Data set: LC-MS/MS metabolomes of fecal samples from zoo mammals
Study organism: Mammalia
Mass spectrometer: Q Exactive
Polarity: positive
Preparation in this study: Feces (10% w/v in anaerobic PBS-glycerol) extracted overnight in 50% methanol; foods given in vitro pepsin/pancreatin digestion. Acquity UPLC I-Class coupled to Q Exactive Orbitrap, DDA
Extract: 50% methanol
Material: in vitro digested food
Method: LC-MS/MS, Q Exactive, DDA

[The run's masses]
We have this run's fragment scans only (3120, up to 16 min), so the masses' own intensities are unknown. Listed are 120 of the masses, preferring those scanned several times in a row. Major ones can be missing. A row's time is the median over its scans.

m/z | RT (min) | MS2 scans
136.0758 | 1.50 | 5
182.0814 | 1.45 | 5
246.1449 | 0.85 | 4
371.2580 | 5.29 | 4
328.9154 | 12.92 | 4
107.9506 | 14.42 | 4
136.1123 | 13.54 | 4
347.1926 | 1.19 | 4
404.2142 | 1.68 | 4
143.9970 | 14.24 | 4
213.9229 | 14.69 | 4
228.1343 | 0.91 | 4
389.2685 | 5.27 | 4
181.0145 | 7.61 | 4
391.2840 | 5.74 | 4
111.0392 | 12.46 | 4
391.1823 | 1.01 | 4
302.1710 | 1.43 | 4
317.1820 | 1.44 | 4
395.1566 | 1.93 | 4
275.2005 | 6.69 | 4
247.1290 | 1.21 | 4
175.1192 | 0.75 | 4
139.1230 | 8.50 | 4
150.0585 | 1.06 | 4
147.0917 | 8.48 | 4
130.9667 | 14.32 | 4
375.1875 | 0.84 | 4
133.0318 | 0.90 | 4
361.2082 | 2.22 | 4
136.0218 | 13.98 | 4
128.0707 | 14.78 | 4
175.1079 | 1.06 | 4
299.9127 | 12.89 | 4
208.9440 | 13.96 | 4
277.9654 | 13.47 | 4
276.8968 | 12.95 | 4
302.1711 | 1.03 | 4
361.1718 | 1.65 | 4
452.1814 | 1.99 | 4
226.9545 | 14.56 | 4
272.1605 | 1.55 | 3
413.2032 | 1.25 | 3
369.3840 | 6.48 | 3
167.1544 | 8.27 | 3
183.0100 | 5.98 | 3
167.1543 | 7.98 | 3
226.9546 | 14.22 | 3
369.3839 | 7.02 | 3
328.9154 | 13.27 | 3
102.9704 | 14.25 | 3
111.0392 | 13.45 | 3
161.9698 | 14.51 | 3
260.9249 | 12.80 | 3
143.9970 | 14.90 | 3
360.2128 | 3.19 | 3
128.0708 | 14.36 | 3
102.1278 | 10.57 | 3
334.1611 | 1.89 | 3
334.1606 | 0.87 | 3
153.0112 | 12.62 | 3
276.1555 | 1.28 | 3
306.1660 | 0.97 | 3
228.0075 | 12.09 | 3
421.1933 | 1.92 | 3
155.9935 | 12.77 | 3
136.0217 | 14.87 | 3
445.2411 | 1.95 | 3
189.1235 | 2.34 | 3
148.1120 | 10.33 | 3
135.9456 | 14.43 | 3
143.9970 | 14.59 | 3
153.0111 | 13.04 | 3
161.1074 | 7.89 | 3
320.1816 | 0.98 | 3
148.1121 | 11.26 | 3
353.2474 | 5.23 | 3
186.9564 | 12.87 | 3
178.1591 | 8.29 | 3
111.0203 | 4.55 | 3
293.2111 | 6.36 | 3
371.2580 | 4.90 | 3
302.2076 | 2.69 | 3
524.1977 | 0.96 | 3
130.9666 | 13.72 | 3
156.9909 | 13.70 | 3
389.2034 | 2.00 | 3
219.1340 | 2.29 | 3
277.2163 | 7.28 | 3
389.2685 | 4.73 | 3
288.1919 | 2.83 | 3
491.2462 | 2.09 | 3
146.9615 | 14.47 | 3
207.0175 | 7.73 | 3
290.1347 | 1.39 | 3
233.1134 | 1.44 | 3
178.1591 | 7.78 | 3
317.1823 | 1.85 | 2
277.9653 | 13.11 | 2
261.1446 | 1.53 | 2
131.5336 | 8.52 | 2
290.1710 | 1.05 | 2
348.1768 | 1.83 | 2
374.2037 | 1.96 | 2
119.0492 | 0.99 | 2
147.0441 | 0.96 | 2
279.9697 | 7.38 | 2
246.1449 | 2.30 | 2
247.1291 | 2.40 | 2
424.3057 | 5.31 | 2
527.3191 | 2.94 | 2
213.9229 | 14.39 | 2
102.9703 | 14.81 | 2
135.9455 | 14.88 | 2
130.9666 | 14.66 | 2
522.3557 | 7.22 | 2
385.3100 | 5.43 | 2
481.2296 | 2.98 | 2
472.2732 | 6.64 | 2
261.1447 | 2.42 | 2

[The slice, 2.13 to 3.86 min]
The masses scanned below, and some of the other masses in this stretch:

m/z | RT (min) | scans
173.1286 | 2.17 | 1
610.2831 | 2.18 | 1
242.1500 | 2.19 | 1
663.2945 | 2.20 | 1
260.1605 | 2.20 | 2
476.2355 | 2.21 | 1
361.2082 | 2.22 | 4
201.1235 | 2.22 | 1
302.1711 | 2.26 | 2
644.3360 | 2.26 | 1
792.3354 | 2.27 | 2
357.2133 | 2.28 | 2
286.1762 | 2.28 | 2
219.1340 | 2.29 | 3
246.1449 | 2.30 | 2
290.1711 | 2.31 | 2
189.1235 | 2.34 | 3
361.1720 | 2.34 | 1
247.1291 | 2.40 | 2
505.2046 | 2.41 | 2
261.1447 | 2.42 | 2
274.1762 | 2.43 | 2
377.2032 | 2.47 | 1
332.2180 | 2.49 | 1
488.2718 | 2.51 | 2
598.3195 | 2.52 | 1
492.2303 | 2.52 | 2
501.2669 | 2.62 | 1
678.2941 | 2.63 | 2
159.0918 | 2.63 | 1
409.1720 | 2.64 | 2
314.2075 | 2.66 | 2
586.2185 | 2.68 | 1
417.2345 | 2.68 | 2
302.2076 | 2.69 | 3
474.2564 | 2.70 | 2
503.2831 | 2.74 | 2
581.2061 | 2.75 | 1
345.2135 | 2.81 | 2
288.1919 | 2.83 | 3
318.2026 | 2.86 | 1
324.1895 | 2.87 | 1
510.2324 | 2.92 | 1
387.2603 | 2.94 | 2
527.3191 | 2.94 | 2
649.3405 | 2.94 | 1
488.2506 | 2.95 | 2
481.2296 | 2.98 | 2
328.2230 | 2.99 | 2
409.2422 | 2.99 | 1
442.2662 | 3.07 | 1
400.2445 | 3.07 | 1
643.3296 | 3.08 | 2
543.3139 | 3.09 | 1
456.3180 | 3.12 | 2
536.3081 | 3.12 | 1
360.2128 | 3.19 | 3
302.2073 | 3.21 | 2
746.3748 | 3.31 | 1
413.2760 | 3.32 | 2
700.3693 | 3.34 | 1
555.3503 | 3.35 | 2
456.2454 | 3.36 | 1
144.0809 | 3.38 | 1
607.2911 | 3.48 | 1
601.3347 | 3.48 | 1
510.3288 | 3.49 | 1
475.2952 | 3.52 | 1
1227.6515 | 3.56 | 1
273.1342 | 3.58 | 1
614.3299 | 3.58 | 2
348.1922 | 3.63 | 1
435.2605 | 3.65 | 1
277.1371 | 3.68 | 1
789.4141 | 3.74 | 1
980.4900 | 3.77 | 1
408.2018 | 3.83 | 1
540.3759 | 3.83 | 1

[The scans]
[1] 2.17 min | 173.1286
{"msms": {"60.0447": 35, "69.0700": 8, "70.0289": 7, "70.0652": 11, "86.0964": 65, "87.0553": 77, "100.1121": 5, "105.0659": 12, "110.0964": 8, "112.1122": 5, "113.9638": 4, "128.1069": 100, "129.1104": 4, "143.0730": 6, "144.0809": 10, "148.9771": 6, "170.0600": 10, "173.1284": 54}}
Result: Composition C8H17N2O2+; not identified further. (p = 1.00) Likely class: Carboxylic acids and derivatives.

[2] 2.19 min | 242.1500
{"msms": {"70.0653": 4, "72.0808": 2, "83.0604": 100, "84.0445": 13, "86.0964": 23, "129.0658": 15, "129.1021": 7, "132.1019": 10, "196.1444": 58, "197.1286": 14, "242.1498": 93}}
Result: Composition C11H20N3O3+; not identified further. (p = 0.99)

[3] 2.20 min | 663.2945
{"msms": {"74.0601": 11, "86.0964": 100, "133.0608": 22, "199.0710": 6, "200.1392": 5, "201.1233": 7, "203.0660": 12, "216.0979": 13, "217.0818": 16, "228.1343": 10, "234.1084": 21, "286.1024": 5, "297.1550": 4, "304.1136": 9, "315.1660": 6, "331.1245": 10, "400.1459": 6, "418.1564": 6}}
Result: Likely formula C25H42N8O13 ([M+H]+, ion C25H43N8O13+). (p = 0.99)

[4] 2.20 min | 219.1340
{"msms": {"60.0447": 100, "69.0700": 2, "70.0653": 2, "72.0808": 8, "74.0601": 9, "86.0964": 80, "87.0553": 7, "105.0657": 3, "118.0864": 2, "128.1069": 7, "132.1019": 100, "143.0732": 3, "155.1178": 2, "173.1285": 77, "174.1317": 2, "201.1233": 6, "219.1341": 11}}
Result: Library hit: Serylleucine; C9H18N2O4; [M+H]+; CC(C)CC(NC(=O)C(N)CO)C(=O)O. Ambiguous: Ser-Ile (CCC(C)C(NC(=O)C(N)CO)C(=O)O) fits too.

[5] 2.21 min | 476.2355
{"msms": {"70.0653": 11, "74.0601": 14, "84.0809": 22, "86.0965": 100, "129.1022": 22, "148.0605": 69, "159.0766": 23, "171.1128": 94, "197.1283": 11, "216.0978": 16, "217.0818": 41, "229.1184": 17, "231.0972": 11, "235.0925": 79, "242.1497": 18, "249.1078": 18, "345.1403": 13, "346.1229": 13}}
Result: Likely formula C19H33N5O9 ([M+H]+, ion C19H34N5O9+). (p = 0.99)

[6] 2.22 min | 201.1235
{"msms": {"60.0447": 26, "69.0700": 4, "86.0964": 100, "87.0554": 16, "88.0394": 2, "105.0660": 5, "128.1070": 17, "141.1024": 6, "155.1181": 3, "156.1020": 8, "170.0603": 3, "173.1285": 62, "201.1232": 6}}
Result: Elutes with scan 4, and together they fit one molecule, C9H18N2O4, as [M+H]+ there and [M+H-H2O]+ here. That would make the ion C9H17N2O3+.

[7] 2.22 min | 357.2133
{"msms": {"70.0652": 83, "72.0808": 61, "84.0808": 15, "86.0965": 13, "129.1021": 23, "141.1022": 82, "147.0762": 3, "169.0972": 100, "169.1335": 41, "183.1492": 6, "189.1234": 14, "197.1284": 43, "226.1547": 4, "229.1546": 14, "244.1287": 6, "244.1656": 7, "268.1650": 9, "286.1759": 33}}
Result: Likely formula C16H28N4O5 ([M+H]+, ion C16H29N4O5+). (p = 1.00).
Chance of each structure for C16H28N4O5 [M+H]+:
CC(N)C(=O)N1CCCC1C(=O)NC(C(=O)NC(C)C(=O)O)C(C)C (in silico) 0.19
other 0.81

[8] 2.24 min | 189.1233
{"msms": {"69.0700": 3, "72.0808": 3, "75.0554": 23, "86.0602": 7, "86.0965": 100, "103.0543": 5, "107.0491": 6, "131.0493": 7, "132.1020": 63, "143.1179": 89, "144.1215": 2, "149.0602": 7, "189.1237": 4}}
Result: Likely formula C8H16N2O3 ([M+H]+, ion C8H17N2O3+). (p = 0.96).
Chance of each structure for C8H16N2O3 [M+H]+:
Gly-Ile, CCC(C)C(NC(=O)CN)C(=O)O 0.15
Gly-Leu, CC(C)CC(NC(=O)CN)C(=O)O 0.12
other 0.73

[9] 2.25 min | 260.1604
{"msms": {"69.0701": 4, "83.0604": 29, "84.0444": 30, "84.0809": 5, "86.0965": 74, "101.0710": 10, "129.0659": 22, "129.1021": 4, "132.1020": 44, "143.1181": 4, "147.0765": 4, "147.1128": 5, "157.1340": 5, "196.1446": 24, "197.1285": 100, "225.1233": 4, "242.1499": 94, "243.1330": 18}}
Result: Likely formula C11H21N3O4 ([M+H]+, ion C11H22N3O4+). (p = 1.00). Likely class: Carboxylic acids and derivatives.
Chance of each structure for C11H21N3O4 [M+H]+:
Gln-Ile, CCC(C)C(NC(=O)C(N)CCC(N)=O)C(=O)O 0.10
Gln-Leu, CC(C)CC(NC(=O)C(N)CCC(N)=O)C(=O)O 0.06
other 0.84

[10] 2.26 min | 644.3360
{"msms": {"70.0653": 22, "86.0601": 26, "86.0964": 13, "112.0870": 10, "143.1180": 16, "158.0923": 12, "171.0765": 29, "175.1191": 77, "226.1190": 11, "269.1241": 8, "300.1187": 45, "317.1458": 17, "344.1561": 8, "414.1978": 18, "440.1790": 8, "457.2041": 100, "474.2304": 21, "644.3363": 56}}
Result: Likely formula C26H45N9O10 ([M+H]+, ion C26H46N9O10+). (p = 0.96).
Chance of each structure for C26H45N9O10 [M+H]+:
CC(C)CC(NC(=O)CN)C(=O)N1CC(O)CC1C(=O)NCC(=O)NC(CCC(=O)O)C(=O)NC(CCCN=C(N)N)C(=O)O 0.11
CCC(C)C(NC(=O)CN)C(=O)N1CC(O)CC1C(=O)NCC(=O)NC(CCC(=O)O)C(=O)NC(CCCNC(=N)N)C(=O)O (in silico) 0.03
other 0.86

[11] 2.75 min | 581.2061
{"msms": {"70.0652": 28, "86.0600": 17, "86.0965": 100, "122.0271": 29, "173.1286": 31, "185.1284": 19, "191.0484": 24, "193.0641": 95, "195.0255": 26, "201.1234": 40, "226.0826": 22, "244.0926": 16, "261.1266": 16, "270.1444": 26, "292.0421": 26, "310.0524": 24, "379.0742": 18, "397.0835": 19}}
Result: Likely formula C21H36N6O9S2 ([M+H]+, ion C21H37N6O9S2+). (p = 0.95).
Chance of each structure for C21H36N6O9S2 [M+H]+:
CC(C)CC1NC(=O)C(CO)NC(=O)C(CO)NC(=O)C(N)CSSCC(C(=O)O)NC(=O)C(C)NC1=O (in silico) 0.11
other 0.89

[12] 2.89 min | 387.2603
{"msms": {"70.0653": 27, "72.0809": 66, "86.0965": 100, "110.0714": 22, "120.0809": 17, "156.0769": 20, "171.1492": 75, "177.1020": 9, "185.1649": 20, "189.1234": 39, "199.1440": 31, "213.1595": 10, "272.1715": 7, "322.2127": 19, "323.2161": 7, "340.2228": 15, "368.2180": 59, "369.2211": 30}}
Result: Likely formula C18H34N4O5 ([M+H]+, ion C18H35N4O5+). (p = 0.93)

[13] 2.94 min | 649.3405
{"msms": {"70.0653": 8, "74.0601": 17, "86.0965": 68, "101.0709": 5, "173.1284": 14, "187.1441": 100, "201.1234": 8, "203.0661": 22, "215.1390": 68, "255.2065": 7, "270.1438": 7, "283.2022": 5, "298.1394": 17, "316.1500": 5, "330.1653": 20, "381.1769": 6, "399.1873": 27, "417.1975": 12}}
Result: Likely formula C27H48N6O12 ([M+H]+, ion C27H49N6O12+). (p = 0.99)

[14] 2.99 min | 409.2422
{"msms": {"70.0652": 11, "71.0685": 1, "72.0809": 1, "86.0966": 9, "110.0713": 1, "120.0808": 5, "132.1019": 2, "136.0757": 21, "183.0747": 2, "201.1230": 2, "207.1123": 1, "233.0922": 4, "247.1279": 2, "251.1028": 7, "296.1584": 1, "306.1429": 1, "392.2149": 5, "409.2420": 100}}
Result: Comes out with scan 12, and the two masses fit one molecule, C18H34N4O5, as [M+H]+ there and [M+Na]+ here. The ion is then C18H34N4NaO5+.

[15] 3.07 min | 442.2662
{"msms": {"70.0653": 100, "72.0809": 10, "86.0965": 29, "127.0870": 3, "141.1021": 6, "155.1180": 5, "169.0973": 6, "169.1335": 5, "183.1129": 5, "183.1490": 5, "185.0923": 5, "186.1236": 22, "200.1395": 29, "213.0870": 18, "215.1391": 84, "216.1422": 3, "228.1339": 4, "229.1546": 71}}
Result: Likely formula C20H35N5O6 ([M+H]+, ion C20H36N5O6+). (p = 0.96).
Chance of each structure for C20H35N5O6 [M+H]+:
CCC(C)C(NC(=O)C1CCCN1C(=O)C(NC(=O)C(N)CC(N)=O)C(C)C)C(=O)O (in silico) 0.10
CC(C)CC(NC(=O)C1CCCN1C(=O)C(NC(=O)C(N)CC(N)=O)C(C)C)C(=O)O (in silico) 0.05
other 0.85

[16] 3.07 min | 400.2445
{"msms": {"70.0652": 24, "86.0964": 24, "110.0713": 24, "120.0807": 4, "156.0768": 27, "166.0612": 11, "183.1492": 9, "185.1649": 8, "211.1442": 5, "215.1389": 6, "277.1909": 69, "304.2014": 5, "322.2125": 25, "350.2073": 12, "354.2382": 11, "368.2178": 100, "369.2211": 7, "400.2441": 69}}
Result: Ion formula probably C19H34N3O6+. (p = 0.51)

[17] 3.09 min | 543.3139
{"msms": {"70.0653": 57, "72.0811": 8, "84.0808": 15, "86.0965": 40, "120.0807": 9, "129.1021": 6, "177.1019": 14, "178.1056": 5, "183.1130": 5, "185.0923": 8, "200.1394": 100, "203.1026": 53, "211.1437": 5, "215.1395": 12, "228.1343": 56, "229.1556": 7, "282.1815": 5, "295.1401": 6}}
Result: Likely formula C24H42N6O8 ([M+H]+, ion C24H43N6O8+). (p = 0.97) Likely class: Polypeptides.

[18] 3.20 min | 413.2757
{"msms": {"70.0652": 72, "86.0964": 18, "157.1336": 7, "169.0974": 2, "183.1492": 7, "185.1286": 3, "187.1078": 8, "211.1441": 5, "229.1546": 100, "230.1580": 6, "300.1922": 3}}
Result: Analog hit: diprotin A | CCC(C)C(N)C(=O)N1CCCC1C(=O)NC(C(=O)O)C(C)CC | [M+H]+ | delta +71.0371 | +C3H5NO. So [M+H]+ of C20H36N4O5.

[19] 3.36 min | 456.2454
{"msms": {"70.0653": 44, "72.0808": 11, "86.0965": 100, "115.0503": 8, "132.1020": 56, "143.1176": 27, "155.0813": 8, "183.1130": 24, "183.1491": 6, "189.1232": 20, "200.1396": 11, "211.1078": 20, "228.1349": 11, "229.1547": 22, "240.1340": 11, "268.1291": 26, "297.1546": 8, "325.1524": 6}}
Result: Composition C20H34N5O7+; not identified further. (p = 0.94)

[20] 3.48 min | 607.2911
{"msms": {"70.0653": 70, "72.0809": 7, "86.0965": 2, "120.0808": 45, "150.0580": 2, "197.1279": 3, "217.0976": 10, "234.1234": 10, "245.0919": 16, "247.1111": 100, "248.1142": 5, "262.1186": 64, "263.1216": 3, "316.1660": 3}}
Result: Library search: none. No formula scored well. Small ions: 120.0808 C8H10N+, 72.0809 C4H10N+, 70.0653 C4H8N+.

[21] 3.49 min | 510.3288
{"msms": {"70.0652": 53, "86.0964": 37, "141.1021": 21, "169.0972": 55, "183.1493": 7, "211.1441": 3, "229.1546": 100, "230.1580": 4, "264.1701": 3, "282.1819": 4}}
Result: Likely formula C25H43N5O6 ([M+H]+, ion C25H44N5O6+). (p = 0.99) Likely class: Polypeptides.

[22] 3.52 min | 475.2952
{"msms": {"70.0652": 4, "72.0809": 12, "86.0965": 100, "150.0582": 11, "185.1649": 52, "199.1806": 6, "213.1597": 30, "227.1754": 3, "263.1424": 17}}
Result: Likely formula C22H42N4O5S ([M+H]+, ion C22H43N4O5S+). (p = 0.99)

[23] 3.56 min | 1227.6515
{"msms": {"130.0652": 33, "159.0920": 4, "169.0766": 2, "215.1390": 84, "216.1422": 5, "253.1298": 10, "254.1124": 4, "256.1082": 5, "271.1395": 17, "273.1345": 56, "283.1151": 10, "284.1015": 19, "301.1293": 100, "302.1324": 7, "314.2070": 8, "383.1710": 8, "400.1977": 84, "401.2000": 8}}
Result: Likely formula C30H43N7O7 ([2M+H]+, ion C60H87N14O14+). Another ion of the same compound would help confirm this. (p = 0.90)

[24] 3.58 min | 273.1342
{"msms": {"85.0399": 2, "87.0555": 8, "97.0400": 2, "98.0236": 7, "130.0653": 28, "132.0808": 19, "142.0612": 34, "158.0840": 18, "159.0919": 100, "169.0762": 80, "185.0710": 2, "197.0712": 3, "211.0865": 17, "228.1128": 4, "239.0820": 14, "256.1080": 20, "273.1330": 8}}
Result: Ion formula probably C14H17N4O2+. May be an in-source fragment. (p = 0.71)

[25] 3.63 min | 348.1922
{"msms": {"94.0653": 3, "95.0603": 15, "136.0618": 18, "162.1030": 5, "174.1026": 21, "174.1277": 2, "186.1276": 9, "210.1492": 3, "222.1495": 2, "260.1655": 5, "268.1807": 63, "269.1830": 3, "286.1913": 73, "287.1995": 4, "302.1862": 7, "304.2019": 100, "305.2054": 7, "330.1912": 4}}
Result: Ion C18H26N3O4+; neutral C18H25N3O4, RDBE 8; structure open.

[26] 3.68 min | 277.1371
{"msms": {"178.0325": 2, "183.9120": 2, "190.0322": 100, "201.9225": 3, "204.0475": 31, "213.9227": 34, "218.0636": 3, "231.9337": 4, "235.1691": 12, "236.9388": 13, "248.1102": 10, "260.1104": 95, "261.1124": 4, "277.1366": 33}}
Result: Likely formula C15H20N2OS ([M+H]+, ion C15H21N2OS+). (p = 0.76)

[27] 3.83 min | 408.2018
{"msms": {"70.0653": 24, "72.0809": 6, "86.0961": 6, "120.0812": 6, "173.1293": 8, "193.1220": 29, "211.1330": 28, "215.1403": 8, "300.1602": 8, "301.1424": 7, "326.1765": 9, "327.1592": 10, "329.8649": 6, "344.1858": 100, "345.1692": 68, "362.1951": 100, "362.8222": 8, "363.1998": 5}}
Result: Likely formula C21H29NO7 ([M+H]+, ion C21H30NO7+). (p = 0.78)

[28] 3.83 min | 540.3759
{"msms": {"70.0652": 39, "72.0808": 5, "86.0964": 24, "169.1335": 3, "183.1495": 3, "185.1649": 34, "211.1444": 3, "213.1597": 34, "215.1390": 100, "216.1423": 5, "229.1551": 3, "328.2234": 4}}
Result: Likely formula C27H49N5O6 ([M+H]+, ion C27H50N5O6+). (p = 0.98)

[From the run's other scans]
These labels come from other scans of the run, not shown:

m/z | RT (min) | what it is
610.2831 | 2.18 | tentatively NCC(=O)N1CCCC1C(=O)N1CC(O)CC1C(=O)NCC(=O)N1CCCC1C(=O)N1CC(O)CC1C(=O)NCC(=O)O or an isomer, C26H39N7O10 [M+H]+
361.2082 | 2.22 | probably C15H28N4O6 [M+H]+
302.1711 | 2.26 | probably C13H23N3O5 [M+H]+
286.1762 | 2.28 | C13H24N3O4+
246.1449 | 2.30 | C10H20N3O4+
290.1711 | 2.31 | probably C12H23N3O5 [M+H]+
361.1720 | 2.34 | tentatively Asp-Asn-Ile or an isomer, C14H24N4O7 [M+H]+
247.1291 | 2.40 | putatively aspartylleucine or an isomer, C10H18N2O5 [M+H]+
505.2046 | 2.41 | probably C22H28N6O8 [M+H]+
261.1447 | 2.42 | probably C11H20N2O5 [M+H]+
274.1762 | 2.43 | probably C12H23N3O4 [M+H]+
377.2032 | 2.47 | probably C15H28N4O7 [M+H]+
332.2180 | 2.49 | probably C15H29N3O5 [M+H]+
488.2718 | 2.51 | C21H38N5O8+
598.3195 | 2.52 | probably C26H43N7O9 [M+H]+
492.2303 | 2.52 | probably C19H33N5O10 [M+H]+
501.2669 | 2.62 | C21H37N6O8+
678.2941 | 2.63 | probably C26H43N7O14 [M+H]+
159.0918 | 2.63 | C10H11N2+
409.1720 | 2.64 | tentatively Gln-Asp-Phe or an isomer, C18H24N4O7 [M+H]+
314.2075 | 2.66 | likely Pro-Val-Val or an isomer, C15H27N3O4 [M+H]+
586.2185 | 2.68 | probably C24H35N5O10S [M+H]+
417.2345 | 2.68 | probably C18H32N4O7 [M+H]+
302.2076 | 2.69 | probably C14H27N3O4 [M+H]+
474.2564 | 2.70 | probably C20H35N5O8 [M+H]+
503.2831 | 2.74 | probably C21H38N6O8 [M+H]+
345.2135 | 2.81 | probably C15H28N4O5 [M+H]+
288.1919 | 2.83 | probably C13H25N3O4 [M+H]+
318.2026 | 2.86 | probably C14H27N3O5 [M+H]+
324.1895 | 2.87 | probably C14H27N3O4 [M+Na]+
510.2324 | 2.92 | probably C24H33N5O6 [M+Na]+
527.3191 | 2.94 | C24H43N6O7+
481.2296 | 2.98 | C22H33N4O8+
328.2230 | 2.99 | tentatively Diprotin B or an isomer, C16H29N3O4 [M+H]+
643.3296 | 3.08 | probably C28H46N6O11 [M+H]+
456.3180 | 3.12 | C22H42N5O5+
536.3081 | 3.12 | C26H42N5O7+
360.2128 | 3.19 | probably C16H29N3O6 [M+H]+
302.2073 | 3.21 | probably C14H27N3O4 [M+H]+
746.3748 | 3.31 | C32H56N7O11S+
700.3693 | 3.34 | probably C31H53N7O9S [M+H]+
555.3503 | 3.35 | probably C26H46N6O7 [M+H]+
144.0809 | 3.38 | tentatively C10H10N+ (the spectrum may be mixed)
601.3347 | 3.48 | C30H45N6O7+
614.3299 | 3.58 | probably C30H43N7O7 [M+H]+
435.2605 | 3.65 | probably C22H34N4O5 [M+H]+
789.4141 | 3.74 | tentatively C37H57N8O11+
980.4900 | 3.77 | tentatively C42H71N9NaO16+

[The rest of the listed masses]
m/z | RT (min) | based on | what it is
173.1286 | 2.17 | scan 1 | C8H17N2O2+
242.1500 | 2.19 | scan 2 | C11H20N3O3+
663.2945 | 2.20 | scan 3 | probably C25H42N8O13 [M+H]+
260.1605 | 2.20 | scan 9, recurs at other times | probably C11H21N3O4 [M+H]+ (perhaps background, or a peak's tail)
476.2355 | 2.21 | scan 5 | probably C19H33N5O9 [M+H]+
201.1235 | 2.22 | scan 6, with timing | probably [M+H-H2O]+ of the molecule that gives 219.1340 (putatively Serylleucine or an isomer)
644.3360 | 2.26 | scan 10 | probably C26H45N9O10 [M+H]+
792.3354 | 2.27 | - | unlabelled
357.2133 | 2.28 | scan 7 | probably C16H28N4O5 [M+H]+
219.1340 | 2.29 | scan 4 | putatively Serylleucine or an isomer, C9H18N2O4 [M+H]+
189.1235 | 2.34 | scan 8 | probably C8H16N2O3 [M+H]+
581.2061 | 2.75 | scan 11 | probably C21H36N6O9S2 [M+H]+
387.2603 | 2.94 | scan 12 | probably C18H34N4O5 [M+H]+
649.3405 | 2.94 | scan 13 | probably C27H48N6O12 [M+H]+
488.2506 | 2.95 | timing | probably [M+H]+ of the molecule that gives 510.2324 (C24H33N5O6)
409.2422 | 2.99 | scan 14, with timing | probably [M+Na]+ of the molecule that gives 387.2603 (C18H34N4O5)
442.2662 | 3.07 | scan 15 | probably C20H35N5O6 [M+H]+
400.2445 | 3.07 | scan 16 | tentatively C19H34N3O6+
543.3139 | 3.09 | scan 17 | probably C24H42N6O8 [M+H]+
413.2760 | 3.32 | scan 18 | probably C20H36N4O5 [M+H]+
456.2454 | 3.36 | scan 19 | C20H34N5O7+
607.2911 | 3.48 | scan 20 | unlabelled
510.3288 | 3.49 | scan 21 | probably C25H43N5O6 [M+H]+
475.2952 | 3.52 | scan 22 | probably C22H42N4O5S [M+H]+
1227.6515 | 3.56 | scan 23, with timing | probably [2M+H]+ of the molecule that gives 614.3299 (C30H43N7O7)
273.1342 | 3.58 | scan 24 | tentatively C14H17N4O2+
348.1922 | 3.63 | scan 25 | C18H26N3O4+
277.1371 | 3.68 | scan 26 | probably C15H20N2OS [M+H]+
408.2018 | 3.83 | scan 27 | probably C21H29NO7 [M+H]+
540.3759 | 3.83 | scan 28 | probably C27H49N5O6 [M+H]+

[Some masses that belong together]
- At 2.29 min, 2 masses probably come from one molecule, putatively Serylleucine or an isomer (C9H18N2O4): 219.1340 [M+H]+ and 201.1235 [M+H-H2O]+.
- At 2.92 min, 2 masses probably come from one molecule, C24H33N5O6: 510.2324 [M+Na]+ and 488.2506 [M+H]+.
- At 2.94 min, 2 masses probably come from one molecule, C18H34N4O5: 387.2603 [M+H]+ and 409.2422 [M+Na]+.
- At 3.58 min, 2 masses probably come from one molecule, C30H43N7O7: 614.3299 [M+H]+ and 1227.6515 [2M+H]+.